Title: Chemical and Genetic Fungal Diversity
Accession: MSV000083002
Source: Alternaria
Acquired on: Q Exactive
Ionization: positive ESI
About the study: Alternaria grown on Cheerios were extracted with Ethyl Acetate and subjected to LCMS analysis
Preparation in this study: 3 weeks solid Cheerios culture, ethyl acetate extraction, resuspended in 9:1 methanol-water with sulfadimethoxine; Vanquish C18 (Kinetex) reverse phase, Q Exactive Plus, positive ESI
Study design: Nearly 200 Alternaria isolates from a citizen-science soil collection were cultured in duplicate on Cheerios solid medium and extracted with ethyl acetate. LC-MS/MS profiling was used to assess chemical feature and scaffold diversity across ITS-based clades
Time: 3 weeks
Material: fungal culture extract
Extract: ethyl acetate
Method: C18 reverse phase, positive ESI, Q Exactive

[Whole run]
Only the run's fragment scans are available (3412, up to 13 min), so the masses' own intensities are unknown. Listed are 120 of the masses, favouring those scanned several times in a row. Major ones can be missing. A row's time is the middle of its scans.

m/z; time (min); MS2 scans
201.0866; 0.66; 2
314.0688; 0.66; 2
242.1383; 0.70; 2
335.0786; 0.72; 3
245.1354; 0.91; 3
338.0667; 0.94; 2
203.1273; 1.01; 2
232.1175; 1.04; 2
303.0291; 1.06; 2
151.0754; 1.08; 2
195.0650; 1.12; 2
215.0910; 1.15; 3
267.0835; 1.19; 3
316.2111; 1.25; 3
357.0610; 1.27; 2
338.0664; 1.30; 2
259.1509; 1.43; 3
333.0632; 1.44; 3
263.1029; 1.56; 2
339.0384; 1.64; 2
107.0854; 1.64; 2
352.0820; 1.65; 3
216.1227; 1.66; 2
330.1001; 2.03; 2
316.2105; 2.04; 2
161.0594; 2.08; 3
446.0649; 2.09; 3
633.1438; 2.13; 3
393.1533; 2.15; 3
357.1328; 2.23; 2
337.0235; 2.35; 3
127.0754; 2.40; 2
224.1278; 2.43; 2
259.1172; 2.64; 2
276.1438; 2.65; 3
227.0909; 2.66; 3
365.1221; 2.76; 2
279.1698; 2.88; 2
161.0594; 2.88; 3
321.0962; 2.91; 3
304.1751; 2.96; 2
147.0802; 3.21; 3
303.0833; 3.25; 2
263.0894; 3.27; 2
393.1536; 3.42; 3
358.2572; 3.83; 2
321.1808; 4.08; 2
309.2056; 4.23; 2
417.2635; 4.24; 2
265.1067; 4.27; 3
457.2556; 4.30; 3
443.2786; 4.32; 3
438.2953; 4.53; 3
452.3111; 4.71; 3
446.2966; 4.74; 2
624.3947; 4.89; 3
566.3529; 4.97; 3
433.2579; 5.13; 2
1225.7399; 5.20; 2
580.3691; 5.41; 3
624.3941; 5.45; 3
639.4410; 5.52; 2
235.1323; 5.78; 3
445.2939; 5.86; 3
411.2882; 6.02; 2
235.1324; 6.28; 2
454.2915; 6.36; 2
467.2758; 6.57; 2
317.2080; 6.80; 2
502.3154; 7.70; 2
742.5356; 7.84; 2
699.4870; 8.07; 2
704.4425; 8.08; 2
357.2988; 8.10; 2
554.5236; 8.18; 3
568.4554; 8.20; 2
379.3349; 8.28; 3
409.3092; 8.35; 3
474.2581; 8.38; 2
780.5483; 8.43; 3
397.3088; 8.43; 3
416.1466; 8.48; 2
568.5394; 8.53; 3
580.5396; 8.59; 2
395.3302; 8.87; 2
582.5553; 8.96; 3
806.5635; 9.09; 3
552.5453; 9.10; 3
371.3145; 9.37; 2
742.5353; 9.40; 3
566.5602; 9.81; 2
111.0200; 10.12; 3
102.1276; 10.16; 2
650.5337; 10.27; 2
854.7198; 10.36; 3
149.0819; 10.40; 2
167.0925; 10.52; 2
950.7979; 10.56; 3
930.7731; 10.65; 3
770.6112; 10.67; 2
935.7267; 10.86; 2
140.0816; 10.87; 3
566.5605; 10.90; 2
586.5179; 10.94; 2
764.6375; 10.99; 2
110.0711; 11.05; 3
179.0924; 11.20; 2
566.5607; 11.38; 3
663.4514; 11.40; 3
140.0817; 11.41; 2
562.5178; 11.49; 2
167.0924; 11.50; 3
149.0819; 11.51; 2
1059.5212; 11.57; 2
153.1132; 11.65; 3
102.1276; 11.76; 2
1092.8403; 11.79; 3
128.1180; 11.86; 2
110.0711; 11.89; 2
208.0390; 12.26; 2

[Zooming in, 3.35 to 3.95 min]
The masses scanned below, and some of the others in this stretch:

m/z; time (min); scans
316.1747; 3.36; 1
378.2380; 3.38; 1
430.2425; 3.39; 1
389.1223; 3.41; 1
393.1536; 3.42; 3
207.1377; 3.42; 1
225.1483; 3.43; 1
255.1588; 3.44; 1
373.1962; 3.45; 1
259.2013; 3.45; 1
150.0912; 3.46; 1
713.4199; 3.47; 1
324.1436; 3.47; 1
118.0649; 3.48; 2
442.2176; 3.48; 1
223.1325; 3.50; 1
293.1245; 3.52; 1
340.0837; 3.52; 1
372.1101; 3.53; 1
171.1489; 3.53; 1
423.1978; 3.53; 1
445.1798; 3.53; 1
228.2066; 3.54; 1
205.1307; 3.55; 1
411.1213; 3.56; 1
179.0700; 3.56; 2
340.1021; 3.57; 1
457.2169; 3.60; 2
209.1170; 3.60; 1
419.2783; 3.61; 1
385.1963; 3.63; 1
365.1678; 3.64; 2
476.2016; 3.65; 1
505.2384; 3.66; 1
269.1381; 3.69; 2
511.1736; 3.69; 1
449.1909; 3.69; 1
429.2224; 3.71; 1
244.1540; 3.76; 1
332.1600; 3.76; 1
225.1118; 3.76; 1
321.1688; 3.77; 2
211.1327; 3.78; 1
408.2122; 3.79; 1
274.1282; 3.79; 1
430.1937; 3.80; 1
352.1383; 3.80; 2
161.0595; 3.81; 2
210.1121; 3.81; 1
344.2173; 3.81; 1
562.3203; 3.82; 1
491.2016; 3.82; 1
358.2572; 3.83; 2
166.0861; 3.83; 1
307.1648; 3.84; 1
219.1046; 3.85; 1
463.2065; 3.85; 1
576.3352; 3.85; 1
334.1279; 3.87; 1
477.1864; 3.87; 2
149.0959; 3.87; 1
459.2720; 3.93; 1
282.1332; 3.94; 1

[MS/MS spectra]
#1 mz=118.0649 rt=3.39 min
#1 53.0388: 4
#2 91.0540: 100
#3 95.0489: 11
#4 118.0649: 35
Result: Ion formula C8H8N+; adduct and structure open. Estimated probability 1.00.
Assigned peaks:
- m/z 118.0649 C8H8N+ precursor
- m/z 91.0540 C7H7+
- m/z 53.0388 C4H5+

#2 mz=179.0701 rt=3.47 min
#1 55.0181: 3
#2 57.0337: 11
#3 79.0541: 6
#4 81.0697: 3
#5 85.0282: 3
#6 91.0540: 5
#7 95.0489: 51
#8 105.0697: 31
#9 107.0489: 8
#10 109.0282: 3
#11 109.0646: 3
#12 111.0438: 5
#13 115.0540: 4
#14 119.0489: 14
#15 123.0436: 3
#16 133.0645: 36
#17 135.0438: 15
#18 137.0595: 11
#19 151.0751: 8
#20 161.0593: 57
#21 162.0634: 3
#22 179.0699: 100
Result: Ion C10H11O3+, likely [M+H]+ of C10H10O3; structure open. Estimated probability 0.87.
Assigned peaks:
- m/z 179.0699 C10H11O3+ precursor
- m/z 161.0593 C10H9O2+
- m/z 151.0751 C9H11O2+
- m/z 137.0595 C8H9O2+
- m/z 135.0438 C8H7O2+
- m/z 133.0645 C9H9O+
- m/z 123.0436 C7H7O2+
- m/z 119.0489 C8H7O+
- m/z 115.0540 C9H7+
- m/z 111.0438 C6H7O2+
- m/z 109.0646 C7H9O+
- m/z 109.0282 C6H5O2+
- m/z 107.0489 C7H7O+
- m/z 105.0697 C8H9+
- m/z 95.0489 C6H7O+
- m/z 91.0540 C7H7+
- m/z 85.0282 C4H5O2+
- m/z 81.0697 C6H9+
- m/z 79.0541 C6H7+
- m/z 57.0337 C3H5O+
- m/z 55.0181 C3H3O+

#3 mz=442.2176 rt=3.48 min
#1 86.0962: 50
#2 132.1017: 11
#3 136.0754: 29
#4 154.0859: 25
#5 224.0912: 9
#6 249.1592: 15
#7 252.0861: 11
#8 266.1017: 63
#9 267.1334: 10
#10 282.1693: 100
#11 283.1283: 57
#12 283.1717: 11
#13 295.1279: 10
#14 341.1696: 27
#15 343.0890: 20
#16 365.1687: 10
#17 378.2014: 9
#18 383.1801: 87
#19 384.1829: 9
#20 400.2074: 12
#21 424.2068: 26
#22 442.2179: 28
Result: Ion C20H32N3O8+, likely [M+H]+ of C20H31N3O8; structure open. Estimated probability 0.93.
Assigned peaks:
- m/z 442.2179 C20H32N3O8+ precursor
- m/z 424.2068 C20H30N3O7+
- m/z 400.2074 C18H30N3O7+
- m/z 383.1801 C18H27N2O7+
- m/z 378.2014 C19H28N3O5+
- m/z 365.1687 C18H25N2O6+
- m/z 341.1696 C16H25N2O6+
- m/z 295.1279 C14H19N2O5+
- m/z 283.1283 C13H19N2O5+
- m/z 282.1693 C15H24NO4+
- m/z 267.1334 C13H19N2O4+
- m/z 266.1017 C13H16NO5+
- m/z 252.0861 C12H14NO5+
- m/z 249.1592 C14H21N2O2+
- m/z 224.0912 C11H14NO4+
- m/z 154.0859 C8H12NO2+
- m/z 136.0754 C8H10NO+
- m/z 132.1017 C6H14NO2+
- m/z 86.0962 C5H12N+

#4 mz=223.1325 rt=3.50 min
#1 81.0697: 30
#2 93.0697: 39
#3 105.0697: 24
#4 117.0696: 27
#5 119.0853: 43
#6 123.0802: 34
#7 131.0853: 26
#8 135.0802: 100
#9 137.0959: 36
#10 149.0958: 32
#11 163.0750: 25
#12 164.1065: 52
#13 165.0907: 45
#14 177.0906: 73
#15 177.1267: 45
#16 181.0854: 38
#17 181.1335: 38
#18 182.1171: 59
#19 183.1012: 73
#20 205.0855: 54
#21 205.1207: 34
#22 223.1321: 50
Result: Ion C13H19O3+, likely [M+H]+ of C13H18O3; structure open. Estimated probability 0.74.
Assigned peaks:
- m/z 223.1321 C13H19O3+ precursor
- m/z 183.1012 C10H15O3+
- m/z 181.0854 C10H13O3+
- m/z 177.1267 C12H17O+
- m/z 177.0906 C11H13O2+
- m/z 165.0907 C10H13O2+
- m/z 163.0750 C10H11O2+
- m/z 149.0958 C10H13O+
- m/z 137.0959 C9H13O+
- m/z 135.0802 C9H11O+
- m/z 131.0853 C10H11+
- m/z 123.0802 C8H11O+
- m/z 119.0853 C9H11+
- m/z 117.0696 C9H9+
- m/z 105.0697 C8H9+
- m/z 93.0697 C7H9+
- m/z 81.0697 C6H9+

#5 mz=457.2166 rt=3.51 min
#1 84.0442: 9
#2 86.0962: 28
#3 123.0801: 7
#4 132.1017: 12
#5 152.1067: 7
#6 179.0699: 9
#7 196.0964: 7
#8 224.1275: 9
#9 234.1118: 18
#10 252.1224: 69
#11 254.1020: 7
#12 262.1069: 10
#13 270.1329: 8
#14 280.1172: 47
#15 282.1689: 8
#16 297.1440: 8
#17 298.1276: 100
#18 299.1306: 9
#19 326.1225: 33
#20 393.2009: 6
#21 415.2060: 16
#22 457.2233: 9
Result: Ion C21H33N2O9+, likely [M+H]+ of C21H32N2O9; structure open. A better scan would help confirm this. Estimated probability 0.73.
Assigned peaks:
- m/z 415.2060 C19H31N2O8+
- m/z 393.2009 C20H29N2O6+
- m/z 326.1225 C15H20NO7+
- m/z 298.1276 C14H20NO6+
- m/z 297.1440 C14H21N2O5+
- m/z 282.1689 C15H24NO4+
- m/z 280.1172 C14H18NO5+
- m/z 270.1329 C13H20NO5+
- m/z 262.1069 C14H16NO4+
- m/z 254.1020 C12H16NO5+
- m/z 252.1224 C13H18NO4+
- m/z 234.1118 C13H16NO3+
- m/z 224.1275 C12H18NO3+
- m/z 196.0964 C10H14NO3+
- m/z 179.0699 C10H11O3+
- m/z 152.1067 C9H14NO+
- m/z 132.1017 C6H14NO2+
- m/z 123.0801 C8H11O+
- m/z 86.0962 C5H12N+
- m/z 84.0442 C4H6NO+

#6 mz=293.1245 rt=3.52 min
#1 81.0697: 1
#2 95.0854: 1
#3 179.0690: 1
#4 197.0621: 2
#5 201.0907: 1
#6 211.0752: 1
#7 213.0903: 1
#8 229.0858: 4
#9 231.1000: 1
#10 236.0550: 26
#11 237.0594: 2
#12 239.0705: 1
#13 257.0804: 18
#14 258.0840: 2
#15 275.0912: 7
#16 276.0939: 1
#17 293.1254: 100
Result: [M+Na]+ of C16H18N2O2; best candidate, uncertain: Quinolactacin A, CCC(C)C1N=C(O)c2c1n(C)c1ccccc1c2=O. Estimated probability 0.65.
Chance of each structure for C16H18N2O2 [M+Na]+:
- Quinolactacin A, CCC(C)C1N=C(O)c2c1n(C)c1ccccc1c2=O: 0.65
- Quinolactacin E, CC(C)CC1NC(=O)c2c1n(C)c1ccccc1c2=O: 0.05
- not listed: 0.30
Assigned peaks:
- m/z 293.1254 C16H18N2NaO2+ precursor
- m/z 236.0550 C12H9N2NaO2+•
- m/z 201.0907 C13H13O2+
- m/z 81.0697 C6H9+

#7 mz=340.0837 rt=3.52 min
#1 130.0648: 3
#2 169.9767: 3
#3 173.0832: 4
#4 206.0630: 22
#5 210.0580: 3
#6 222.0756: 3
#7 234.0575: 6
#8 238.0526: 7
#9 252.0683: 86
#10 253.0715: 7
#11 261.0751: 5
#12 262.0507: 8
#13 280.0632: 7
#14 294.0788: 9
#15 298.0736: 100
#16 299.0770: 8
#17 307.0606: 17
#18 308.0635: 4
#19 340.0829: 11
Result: Ion C15H18NO6S+, likely [M+H]+ of C15H17NO6S; structure open. Estimated probability 0.75. Likely class: Carboxylic acids and derivatives.
Assigned peaks:
- m/z 340.0829 C15H18NO6S+ precursor
- m/z 298.0736 C13H16NO5S+
- m/z 294.0788 C14H16NO4S+
- m/z 280.0632 C13H14NO4S+
- m/z 261.0751 C14H13O5+
- m/z 252.0683 C12H14NO3S+
- m/z 238.0526 C11H12NO3S+
- m/z 234.0575 C12H12NO2S+
- m/z 206.0630 C11H12NOS+

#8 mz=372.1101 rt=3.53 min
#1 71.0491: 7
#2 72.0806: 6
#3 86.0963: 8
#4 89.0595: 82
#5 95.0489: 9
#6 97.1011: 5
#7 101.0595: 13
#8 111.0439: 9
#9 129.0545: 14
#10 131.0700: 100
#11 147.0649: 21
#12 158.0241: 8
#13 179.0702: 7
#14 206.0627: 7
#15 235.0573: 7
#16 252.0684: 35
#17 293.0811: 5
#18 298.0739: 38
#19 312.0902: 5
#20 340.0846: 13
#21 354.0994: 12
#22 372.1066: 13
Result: Ion formula probably C16H22NO7S+. Estimated probability 0.67.
Chance of each structure for C16H21NO7S [M+H]+:
- COC(=O)CC1CC2c3cc(NS(C)(=O)=O)ccc3OC2C(CO)O1: 0.21
- not listed: 0.79
Assigned peaks:
- m/z 372.1066 C16H22NO7S+ precursor
- m/z 354.0994 C16H20NO6S+
- m/z 340.0846 C15H18NO6S+
- m/z 312.0902 C14H18NO5S+
- m/z 298.0739 C13H16NO5S+
- m/z 252.0684 C12H14NO3S+
- m/z 206.0627 C11H12NOS+
- m/z 179.0702 C10H11O3+
- m/z 147.0649 C6H11O4+
- m/z 131.0700 C6H11O3+
- m/z 129.0545 C6H9O3+
- m/z 111.0439 C6H7O2+
- m/z 101.0595 C5H9O2+
- m/z 97.1011 C7H13+
- m/z 95.0489 C6H7O+
- m/z 89.0595 C4H9O2+
- m/z 86.0963 C5H12N+
- m/z 72.0806 C4H10N+
- m/z 71.0491 C4H7O+

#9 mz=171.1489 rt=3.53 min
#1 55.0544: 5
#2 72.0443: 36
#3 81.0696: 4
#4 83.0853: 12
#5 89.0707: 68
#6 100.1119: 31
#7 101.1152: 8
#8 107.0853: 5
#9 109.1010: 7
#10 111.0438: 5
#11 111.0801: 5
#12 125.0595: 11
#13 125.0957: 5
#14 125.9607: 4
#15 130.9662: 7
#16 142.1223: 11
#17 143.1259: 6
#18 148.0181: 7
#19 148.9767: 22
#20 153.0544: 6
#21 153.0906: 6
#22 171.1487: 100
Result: Ion C9H19N2O+, likely [M+H]+ of C9H18N2O; structure open. Estimated probability 0.84.
Assigned peaks:
- m/z 171.1487 C9H19N2O+ precursor
- m/z 142.1223 C8H16NO+
- m/z 125.0957 C8H13O+
- m/z 111.0801 C7H11O+
- m/z 109.1010 C8H13+
- m/z 107.0853 C8H11+
- m/z 100.1119 C6H14N+
- m/z 89.0707 C3H9N2O+
- m/z 83.0853 C6H11+
- m/z 81.0696 C6H9+
- m/z 72.0443 C3H6NO+
- m/z 55.0544 C4H7+

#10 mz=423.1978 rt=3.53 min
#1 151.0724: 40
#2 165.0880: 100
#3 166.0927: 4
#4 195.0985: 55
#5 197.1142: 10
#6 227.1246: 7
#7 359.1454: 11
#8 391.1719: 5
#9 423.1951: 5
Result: Unknown.

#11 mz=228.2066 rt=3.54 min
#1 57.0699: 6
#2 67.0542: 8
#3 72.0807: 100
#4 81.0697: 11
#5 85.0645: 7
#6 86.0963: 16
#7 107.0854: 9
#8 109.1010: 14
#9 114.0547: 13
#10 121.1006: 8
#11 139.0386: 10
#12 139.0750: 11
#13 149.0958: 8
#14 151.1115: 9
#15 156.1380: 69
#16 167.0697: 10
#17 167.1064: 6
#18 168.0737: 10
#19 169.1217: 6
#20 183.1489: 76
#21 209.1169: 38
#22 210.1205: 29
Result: Ion formula C12H26N3O+; adduct and structure open. A better scan would help confirm this. Estimated probability 0.94.
Assigned peaks:
- m/z 183.1489 C10H19N2O+
- m/z 156.1380 C9H18NO+
- m/z 121.1006 C9H13+
- m/z 109.1010 C8H13+
- m/z 107.0854 C8H11+
- m/z 86.0963 C5H12N+
- m/z 85.0645 C5H9O+
- m/z 81.0697 C6H9+
- m/z 72.0807 C4H10N+
- m/z 67.0542 C5H7+
- m/z 57.0699 C4H9+

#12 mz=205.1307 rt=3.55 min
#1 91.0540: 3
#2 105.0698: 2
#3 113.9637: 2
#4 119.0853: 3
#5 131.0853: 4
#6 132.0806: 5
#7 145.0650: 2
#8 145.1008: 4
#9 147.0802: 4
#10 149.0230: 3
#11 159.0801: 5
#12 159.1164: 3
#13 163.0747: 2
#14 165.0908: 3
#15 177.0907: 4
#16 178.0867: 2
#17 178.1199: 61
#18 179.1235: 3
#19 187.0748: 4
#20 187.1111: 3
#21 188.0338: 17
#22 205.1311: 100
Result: Ion formula probably C10H18N2NaO+. A better scan would help confirm this. Estimated probability 0.81.
Assigned peaks:
- m/z 205.1311 C10H18N2NaO+ precursor
- m/z 178.1199 C9H17NNaO+
- m/z 132.0806 C9H10N+
- m/z 131.0853 C10H11+
- m/z 119.0853 C9H11+
- m/z 91.0540 C7H7+

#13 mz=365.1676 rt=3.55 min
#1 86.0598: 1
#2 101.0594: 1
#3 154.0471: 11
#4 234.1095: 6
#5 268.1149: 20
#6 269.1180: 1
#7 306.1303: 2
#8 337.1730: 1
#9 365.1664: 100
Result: Ion C16H26N2NaO6+, likely [M+Na]+ of C16H26N2O6; structure open. Estimated probability 0.94.
Assigned peaks:
- m/z 365.1664 C16H26N2NaO6+ precursor
- m/z 337.1730 C15H26N2NaO5+
- m/z 306.1303 C14H21NNaO5+
- m/z 268.1149 C11H19NNaO5+
- m/z 234.1095 C11H17NNaO3+
- m/z 154.0471 C5H9NNaO3+
- m/z 101.0594 C5H9O2+
- m/z 86.0598 C4H8NO+

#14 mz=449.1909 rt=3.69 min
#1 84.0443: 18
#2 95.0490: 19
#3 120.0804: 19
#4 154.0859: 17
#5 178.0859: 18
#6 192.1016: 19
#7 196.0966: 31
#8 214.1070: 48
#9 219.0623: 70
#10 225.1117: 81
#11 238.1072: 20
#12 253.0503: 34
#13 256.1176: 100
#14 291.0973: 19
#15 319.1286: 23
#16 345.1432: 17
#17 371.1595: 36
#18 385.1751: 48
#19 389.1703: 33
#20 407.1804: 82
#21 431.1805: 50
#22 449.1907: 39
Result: Ion C22H29N2O8+, likely [M+H]+ of C22H28N2O8; structure open. Estimated probability 0.78.
Assigned peaks:
- m/z 449.1907 C22H29N2O8+ precursor
- m/z 431.1805 C22H27N2O7+
- m/z 407.1804 C20H27N2O7+
- m/z 389.1703 C20H25N2O6+
- m/z 385.1751 C21H25N2O5+
- m/z 371.1595 C20H23N2O5+
- m/z 345.1432 C18H21N2O5+
- m/z 319.1286 C16H19N2O5+
- m/z 291.0973 C14H15N2O5+
- m/z 256.1176 C12H18NO5+
- m/z 238.1072 C12H16NO4+
- m/z 225.1117 C12H17O4+
- m/z 214.1070 C10H16NO4+
- m/z 196.0966 C10H14NO3+
- m/z 192.1016 C11H14NO2+
- m/z 178.0859 C10H12NO2+
- m/z 154.0859 C8H12NO2+
- m/z 120.0804 C8H10N+
- m/z 95.0490 C6H7O+
- m/z 84.0443 C4H6NO+

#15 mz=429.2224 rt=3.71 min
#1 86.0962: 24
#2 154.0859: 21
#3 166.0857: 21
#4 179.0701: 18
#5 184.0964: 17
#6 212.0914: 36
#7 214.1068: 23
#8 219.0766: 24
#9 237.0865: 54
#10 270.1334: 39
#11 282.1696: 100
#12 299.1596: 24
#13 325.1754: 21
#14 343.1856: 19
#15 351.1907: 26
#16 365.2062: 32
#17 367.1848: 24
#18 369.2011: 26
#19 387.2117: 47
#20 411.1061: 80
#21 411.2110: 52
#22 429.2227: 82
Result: Ion formula probably C20H33N2O8+. Estimated probability 0.78.
Assigned peaks:
- m/z 429.2227 C20H33N2O8+ precursor
- m/z 411.2110 C20H31N2O7+
- m/z 387.2117 C18H31N2O7+
- m/z 369.2011 C18H29N2O6+
- m/z 367.1848 C18H27N2O6+
- m/z 365.2062 C19H29N2O5+
- m/z 351.1907 C18H27N2O5+
- m/z 343.1856 C16H27N2O6+
- m/z 325.1754 C16H25N2O5+
- m/z 299.1596 C14H23N2O5+
- m/z 282.1696 C15H24NO4+
- m/z 270.1334 C13H20NO5+
- m/z 237.0865 C11H13N2O4+
- m/z 219.0766 C11H11N2O3+
- m/z 214.1068 C10H16NO4+
- m/z 212.0914 C10H14NO4+
- m/z 184.0964 C9H14NO3+
- m/z 179.0701 C10H11O3+
- m/z 166.0857 C9H12NO2+
- m/z 154.0859 C8H12NO2+
- m/z 86.0962 C5H12N+

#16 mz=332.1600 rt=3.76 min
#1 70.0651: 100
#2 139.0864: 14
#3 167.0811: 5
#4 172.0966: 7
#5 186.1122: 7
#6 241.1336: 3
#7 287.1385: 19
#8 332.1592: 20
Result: Ion C17H22N3O4+, likely [M+H]+ of C17H21N3O4; structure open. Estimated probability 0.92.
Chance of each structure for C17H21N3O4 [M+H]+:
- C=C(NC(=O)C1CCCN1)C(=O)NC(Cc1ccccc1)C(=O)O (in silico): 0.11
- not listed: 0.89
Assigned peaks:
- m/z 332.1592 C17H22N3O4+ precursor
- m/z 287.1385 C16H19N2O3+
- m/z 186.1122 C9H16NO3+
- m/z 172.0966 C8H14NO3+
- m/z 167.0811 C8H11N2O2+
- m/z 139.0864 C7H11N2O+
- m/z 70.0651 C4H8N+

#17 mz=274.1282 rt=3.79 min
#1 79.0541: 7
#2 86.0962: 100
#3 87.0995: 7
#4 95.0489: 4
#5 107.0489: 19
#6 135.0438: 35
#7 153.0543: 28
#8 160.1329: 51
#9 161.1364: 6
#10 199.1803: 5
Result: Ion formula C12H20NO6+; adduct and structure open. A better scan would help confirm this. Estimated probability 0.92.
Assigned peaks:
- m/z 160.1329 C8H18NO2+
- m/z 153.0543 C8H9O3+
- m/z 135.0438 C8H7O2+
- m/z 107.0489 C7H7O+
- m/z 79.0541 C6H7+

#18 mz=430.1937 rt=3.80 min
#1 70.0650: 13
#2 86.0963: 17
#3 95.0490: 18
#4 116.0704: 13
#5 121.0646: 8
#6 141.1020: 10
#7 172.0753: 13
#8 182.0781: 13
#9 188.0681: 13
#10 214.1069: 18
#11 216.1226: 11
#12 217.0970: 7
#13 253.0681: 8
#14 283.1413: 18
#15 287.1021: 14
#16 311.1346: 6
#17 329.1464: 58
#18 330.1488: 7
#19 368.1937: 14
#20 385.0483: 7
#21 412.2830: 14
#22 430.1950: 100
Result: Ion C20H29N3NaO6+, likely [M+Na]+ of C20H29N3O6; structure open. Another ion of the same compound would help confirm this. Estimated probability 0.92.
Assigned peaks:
- m/z 430.1950 C20H29N3NaO6+ precursor
- m/z 368.1937 C19H27N3NaO3+
- m/z 329.1464 C16H22N2NaO4+
- m/z 287.1021 C15H15N2O4+
- m/z 283.1413 C15H20N2NaO2+
- m/z 253.0681 C10H14NaO6+
- m/z 217.0970 C12H13N2O2+
- m/z 216.1226 C10H18NO4+
- m/z 214.1069 C10H16NO4+
- m/z 188.0681 C9H11NNaO2+
- m/z 182.0781 C7H13NNaO3+
- m/z 172.0753 C11H10NO+
- m/z 141.1020 C7H13N2O+
- m/z 121.0646 C8H9O+
- m/z 116.0704 C5H10NO2+
- m/z 95.0490 C6H7O+
- m/z 86.0963 C5H12N+
- m/z 70.0650 C4H8N+

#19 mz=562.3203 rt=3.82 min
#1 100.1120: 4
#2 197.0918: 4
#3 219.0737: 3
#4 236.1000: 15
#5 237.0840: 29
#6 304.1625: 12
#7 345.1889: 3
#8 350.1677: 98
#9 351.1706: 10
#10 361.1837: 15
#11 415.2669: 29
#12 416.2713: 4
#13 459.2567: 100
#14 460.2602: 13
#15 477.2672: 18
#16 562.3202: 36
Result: Ion C26H45N5NaO7+, likely [M+Na]+ of C26H45N5O7; structure open. Estimated probability 0.81.
Assigned peaks:
- m/z 562.3202 C26H45N5NaO7+ precursor
- m/z 477.2672 C22H38N4NaO6+
- m/z 459.2567 C22H36N4NaO5+
- m/z 361.1837 C16H26N4NaO4+
- m/z 304.1625 C14H23N3NaO3+
- m/z 237.0840 C9H14N2NaO4+
- m/z 236.1000 C9H15N3NaO3+
- m/z 100.1120 C6H14N+

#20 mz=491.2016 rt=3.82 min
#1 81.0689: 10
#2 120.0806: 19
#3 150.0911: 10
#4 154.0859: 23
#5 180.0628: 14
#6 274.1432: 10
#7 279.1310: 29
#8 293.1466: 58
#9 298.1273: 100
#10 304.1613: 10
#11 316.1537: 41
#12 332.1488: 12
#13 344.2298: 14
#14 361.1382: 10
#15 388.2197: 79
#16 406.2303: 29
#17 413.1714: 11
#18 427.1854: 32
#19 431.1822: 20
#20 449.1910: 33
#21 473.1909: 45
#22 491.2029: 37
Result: Ion formula probably C24H31N2O9+. Estimated probability 0.56.
Assigned peaks:
- m/z 491.2029 C24H31N2O9+ precursor
- m/z 473.1909 C24H29N2O8+
- m/z 449.1910 C22H29N2O8+
- m/z 427.1854 C23H27N2O6+
- m/z 413.1714 C22H25N2O6+
- m/z 361.1382 C18H21N2O6+
- m/z 332.1488 C18H22NO5+
- m/z 316.1537 C18H22NO4+
- m/z 298.1273 C14H20NO6+
- m/z 274.1432 C16H20NO3+
- m/z 154.0859 C8H12NO2+
- m/z 150.0911 C9H12NO+
- m/z 120.0806 C8H10N+
- m/z 81.0689 C6H9+

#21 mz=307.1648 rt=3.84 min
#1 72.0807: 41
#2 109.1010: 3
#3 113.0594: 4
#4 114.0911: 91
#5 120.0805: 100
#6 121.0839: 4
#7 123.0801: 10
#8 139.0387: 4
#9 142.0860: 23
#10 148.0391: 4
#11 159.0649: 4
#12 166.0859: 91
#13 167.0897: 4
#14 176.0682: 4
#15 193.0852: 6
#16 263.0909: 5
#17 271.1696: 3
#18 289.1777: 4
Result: Tentatively Acetyl-valyl-phenylalanine, CC(=O)NC(C(=O)NC(Cc1ccccc1)C(=O)O)C(C)C or a related isomer (C16H22N2O4, [M+H]+). Estimated probability 0.54. Likely class: Carboxylic acids and derivatives.
Assigned peaks:
- m/z 193.0852 C11H13O3+
- m/z 166.0859 C9H12NO2+
- m/z 159.0649 C7H11O4+
- m/z 142.0860 C7H12NO2+
- m/z 123.0801 C8H11O+
- m/z 120.0805 C8H10N+
- m/z 114.0911 C6H12NO+
- m/z 72.0807 C4H10N+

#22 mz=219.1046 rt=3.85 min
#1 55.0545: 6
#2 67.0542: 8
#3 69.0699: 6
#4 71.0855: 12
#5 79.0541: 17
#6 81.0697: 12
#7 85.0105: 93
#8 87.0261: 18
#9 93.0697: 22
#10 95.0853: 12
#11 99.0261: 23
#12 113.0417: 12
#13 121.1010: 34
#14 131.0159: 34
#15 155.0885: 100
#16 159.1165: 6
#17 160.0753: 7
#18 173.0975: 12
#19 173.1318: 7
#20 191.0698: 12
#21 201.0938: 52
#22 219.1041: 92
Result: Ion formula C10H19O3S+; adduct and structure open. Estimated probability 0.96.
Assigned peaks:
- m/z 219.1041 C10H19O3S+ precursor
- m/z 201.0938 C10H17O2S+
- m/z 155.0885 C9H15S+
- m/z 131.0159 C5H7O2S+
- m/z 121.1010 C9H13+
- m/z 113.0417 C6H9S+
- m/z 99.0261 C5H7S+
- m/z 95.0853 C7H11+
- m/z 93.0697 C7H9+
- m/z 87.0261 C4H7S+
- m/z 85.0105 C4H5S+
- m/z 81.0697 C6H9+
- m/z 79.0541 C6H7+
- m/z 71.0855 C5H11+
- m/z 69.0699 C5H9+
- m/z 67.0542 C5H7+
- m/z 55.0545 C4H7+

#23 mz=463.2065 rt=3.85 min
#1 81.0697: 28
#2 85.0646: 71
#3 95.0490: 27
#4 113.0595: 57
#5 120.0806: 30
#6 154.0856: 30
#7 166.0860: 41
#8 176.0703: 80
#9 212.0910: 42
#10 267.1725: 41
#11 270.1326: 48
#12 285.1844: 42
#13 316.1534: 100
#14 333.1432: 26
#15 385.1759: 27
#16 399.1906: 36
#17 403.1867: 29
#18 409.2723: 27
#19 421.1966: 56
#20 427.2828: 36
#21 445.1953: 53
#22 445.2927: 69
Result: Precursor loses H2O to 445.1953, C2H2O to 421.1966, C2H4O2 to 403.1867, CH2O2 + H2O to 399.1906. Candidate ion formulas, none certain: C23H31N2O8+ 0.72. Top candidate: [M+H]+ of C23H30N2O8. If C23H31N2O8+: fragments: 445.1953 C23H29N2O7+, 421.1966 C21H29N2O7+, 403.1867 C21H27N2O6+, 399.1906 C22H27N2O5+, 385.1759 C21H25N2O5+, 333.1432 C17H21N2O5+, 316.1534 C18H22NO4+, 285.1844 C19H25O2+, 270.1326 C13H20NO5+, 212.0910 C10H14NO4+, 176.0703 C10H10NO2+, 166.0860 C9H12NO2+, 154.0856 C8H12NO2+, 120.0806 C8H10N+, 113.0595 C6H9O2+, 95.0490 C6H7O+, 85.0646 C5H9O+, 81.0697 C6H9+.

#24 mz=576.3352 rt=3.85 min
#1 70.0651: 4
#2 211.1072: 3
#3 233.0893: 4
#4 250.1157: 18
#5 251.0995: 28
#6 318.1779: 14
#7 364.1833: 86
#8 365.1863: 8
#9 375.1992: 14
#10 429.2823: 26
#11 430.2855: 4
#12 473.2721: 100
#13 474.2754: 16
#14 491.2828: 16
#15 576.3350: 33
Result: Ion C27H47N5NaO7+, likely [M+Na]+ of C27H47N5O7; structure open. Estimated probability 0.81.
Assigned peaks:
- m/z 576.3350 C27H47N5NaO7+ precursor
- m/z 491.2828 C23H40N4NaO6+
- m/z 473.2721 C23H38N4NaO5+
- m/z 375.1992 C17H28N4NaO4+
- m/z 318.1779 C15H25N3NaO3+
- m/z 251.0995 C10H16N2NaO4+
- m/z 250.1157 C10H17N3NaO3+

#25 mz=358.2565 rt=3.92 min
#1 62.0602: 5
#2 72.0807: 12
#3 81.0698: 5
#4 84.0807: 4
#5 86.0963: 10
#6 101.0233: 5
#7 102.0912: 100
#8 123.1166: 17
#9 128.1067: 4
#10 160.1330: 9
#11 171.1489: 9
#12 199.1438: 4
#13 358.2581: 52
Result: Ion formula probably C19H36NO5+. Estimated probability 0.61.
Chance of each structure for C19H35NO5 [M+H]+:
- CCCCOC(=O)CCC(=O)OC1CC(C)(C)N(CCO)C(C)(C)C1 (in silico): 0.12
- not listed: 0.88
Assigned peaks:
- m/z 358.2581 C19H36NO5+ precursor
- m/z 160.1330 C8H18NO2+
- m/z 128.1067 C7H14NO+
- m/z 123.1166 C9H15+
- m/z 102.0912 C5H12NO+
- m/z 101.0233 C4H5O3+
- m/z 86.0963 C5H12N+
- m/z 81.0698 C6H9+
- m/z 72.0807 C4H10N+
- m/z 62.0602 C2H8NO+

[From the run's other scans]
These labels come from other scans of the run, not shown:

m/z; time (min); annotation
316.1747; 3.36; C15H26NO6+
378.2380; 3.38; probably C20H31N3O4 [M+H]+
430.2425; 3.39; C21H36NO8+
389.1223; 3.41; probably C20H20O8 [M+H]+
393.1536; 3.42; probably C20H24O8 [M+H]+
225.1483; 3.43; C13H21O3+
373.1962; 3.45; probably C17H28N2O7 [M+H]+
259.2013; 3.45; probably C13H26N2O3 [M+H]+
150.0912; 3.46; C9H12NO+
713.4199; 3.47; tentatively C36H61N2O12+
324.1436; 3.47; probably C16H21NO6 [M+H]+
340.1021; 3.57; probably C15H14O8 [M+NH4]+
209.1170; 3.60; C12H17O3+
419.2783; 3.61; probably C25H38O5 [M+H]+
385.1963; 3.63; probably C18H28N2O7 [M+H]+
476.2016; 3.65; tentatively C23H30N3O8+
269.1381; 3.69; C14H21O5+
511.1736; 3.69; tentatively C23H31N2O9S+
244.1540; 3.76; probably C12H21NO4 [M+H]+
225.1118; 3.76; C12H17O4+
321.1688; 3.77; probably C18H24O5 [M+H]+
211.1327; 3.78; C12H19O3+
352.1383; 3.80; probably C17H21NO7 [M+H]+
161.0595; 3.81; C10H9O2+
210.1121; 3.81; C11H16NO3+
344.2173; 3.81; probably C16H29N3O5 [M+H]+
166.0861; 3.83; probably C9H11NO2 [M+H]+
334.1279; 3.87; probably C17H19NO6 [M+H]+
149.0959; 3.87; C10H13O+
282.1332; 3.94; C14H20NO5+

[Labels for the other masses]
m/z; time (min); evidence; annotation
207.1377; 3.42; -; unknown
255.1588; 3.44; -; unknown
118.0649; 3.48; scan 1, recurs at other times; C8H8N+ (perhaps background, or a peak's tail)
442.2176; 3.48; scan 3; probably C20H31N3O8 [M+H]+
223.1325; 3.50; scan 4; probably C13H18O3 [M+H]+
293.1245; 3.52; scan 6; tentatively Quinolactacin A, C16H18N2O2 [M+Na]+
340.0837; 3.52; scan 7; probably C15H17NO6S [M+H]+
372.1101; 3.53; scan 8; tentatively C16H22NO7S+
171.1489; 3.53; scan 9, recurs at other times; probably C9H18N2O [M+H]+ (perhaps background, or a peak's tail)
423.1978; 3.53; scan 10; unknown
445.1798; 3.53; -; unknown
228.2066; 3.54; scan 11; probably C12H26N3O+
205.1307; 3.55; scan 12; tentatively C10H18N2NaO+
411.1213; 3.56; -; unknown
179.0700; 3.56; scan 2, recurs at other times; probably C10H10O3 [M+H]+ (perhaps background, or a peak's tail)
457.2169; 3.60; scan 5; probably C21H32N2O9 [M+H]+
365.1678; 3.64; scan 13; probably C16H26N2O6 [M+Na]+
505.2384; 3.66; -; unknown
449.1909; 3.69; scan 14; probably C22H28N2O8 [M+H]+
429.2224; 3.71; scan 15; tentatively C20H33N2O8+
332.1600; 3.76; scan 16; probably C17H21N3O4 [M+H]+
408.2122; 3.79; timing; probably [M+H]+ of the molecule that gives 430.1937 (C20H29N3O6)
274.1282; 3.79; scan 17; probably C12H20NO6+
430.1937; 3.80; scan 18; probably C20H29N3O6 [M+Na]+
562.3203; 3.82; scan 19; probably C26H45N5O7 [M+Na]+
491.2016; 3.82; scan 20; tentatively C24H31N2O9+
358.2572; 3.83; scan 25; tentatively C19H36NO5+
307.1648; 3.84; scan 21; tentatively Acetyl-valyl-phenylalanine or an isomer, C16H22N2O4 [M+H]+
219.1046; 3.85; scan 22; C10H19O3S+
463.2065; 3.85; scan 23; unknown
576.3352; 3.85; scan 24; probably C27H47N5O7 [M+Na]+
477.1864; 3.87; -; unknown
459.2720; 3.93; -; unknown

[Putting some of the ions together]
- At 3.80 min, 2 masses probably come from one molecule, C20H29N3O6: 430.1937 [M+Na]+ and 408.2122 [M+H]+.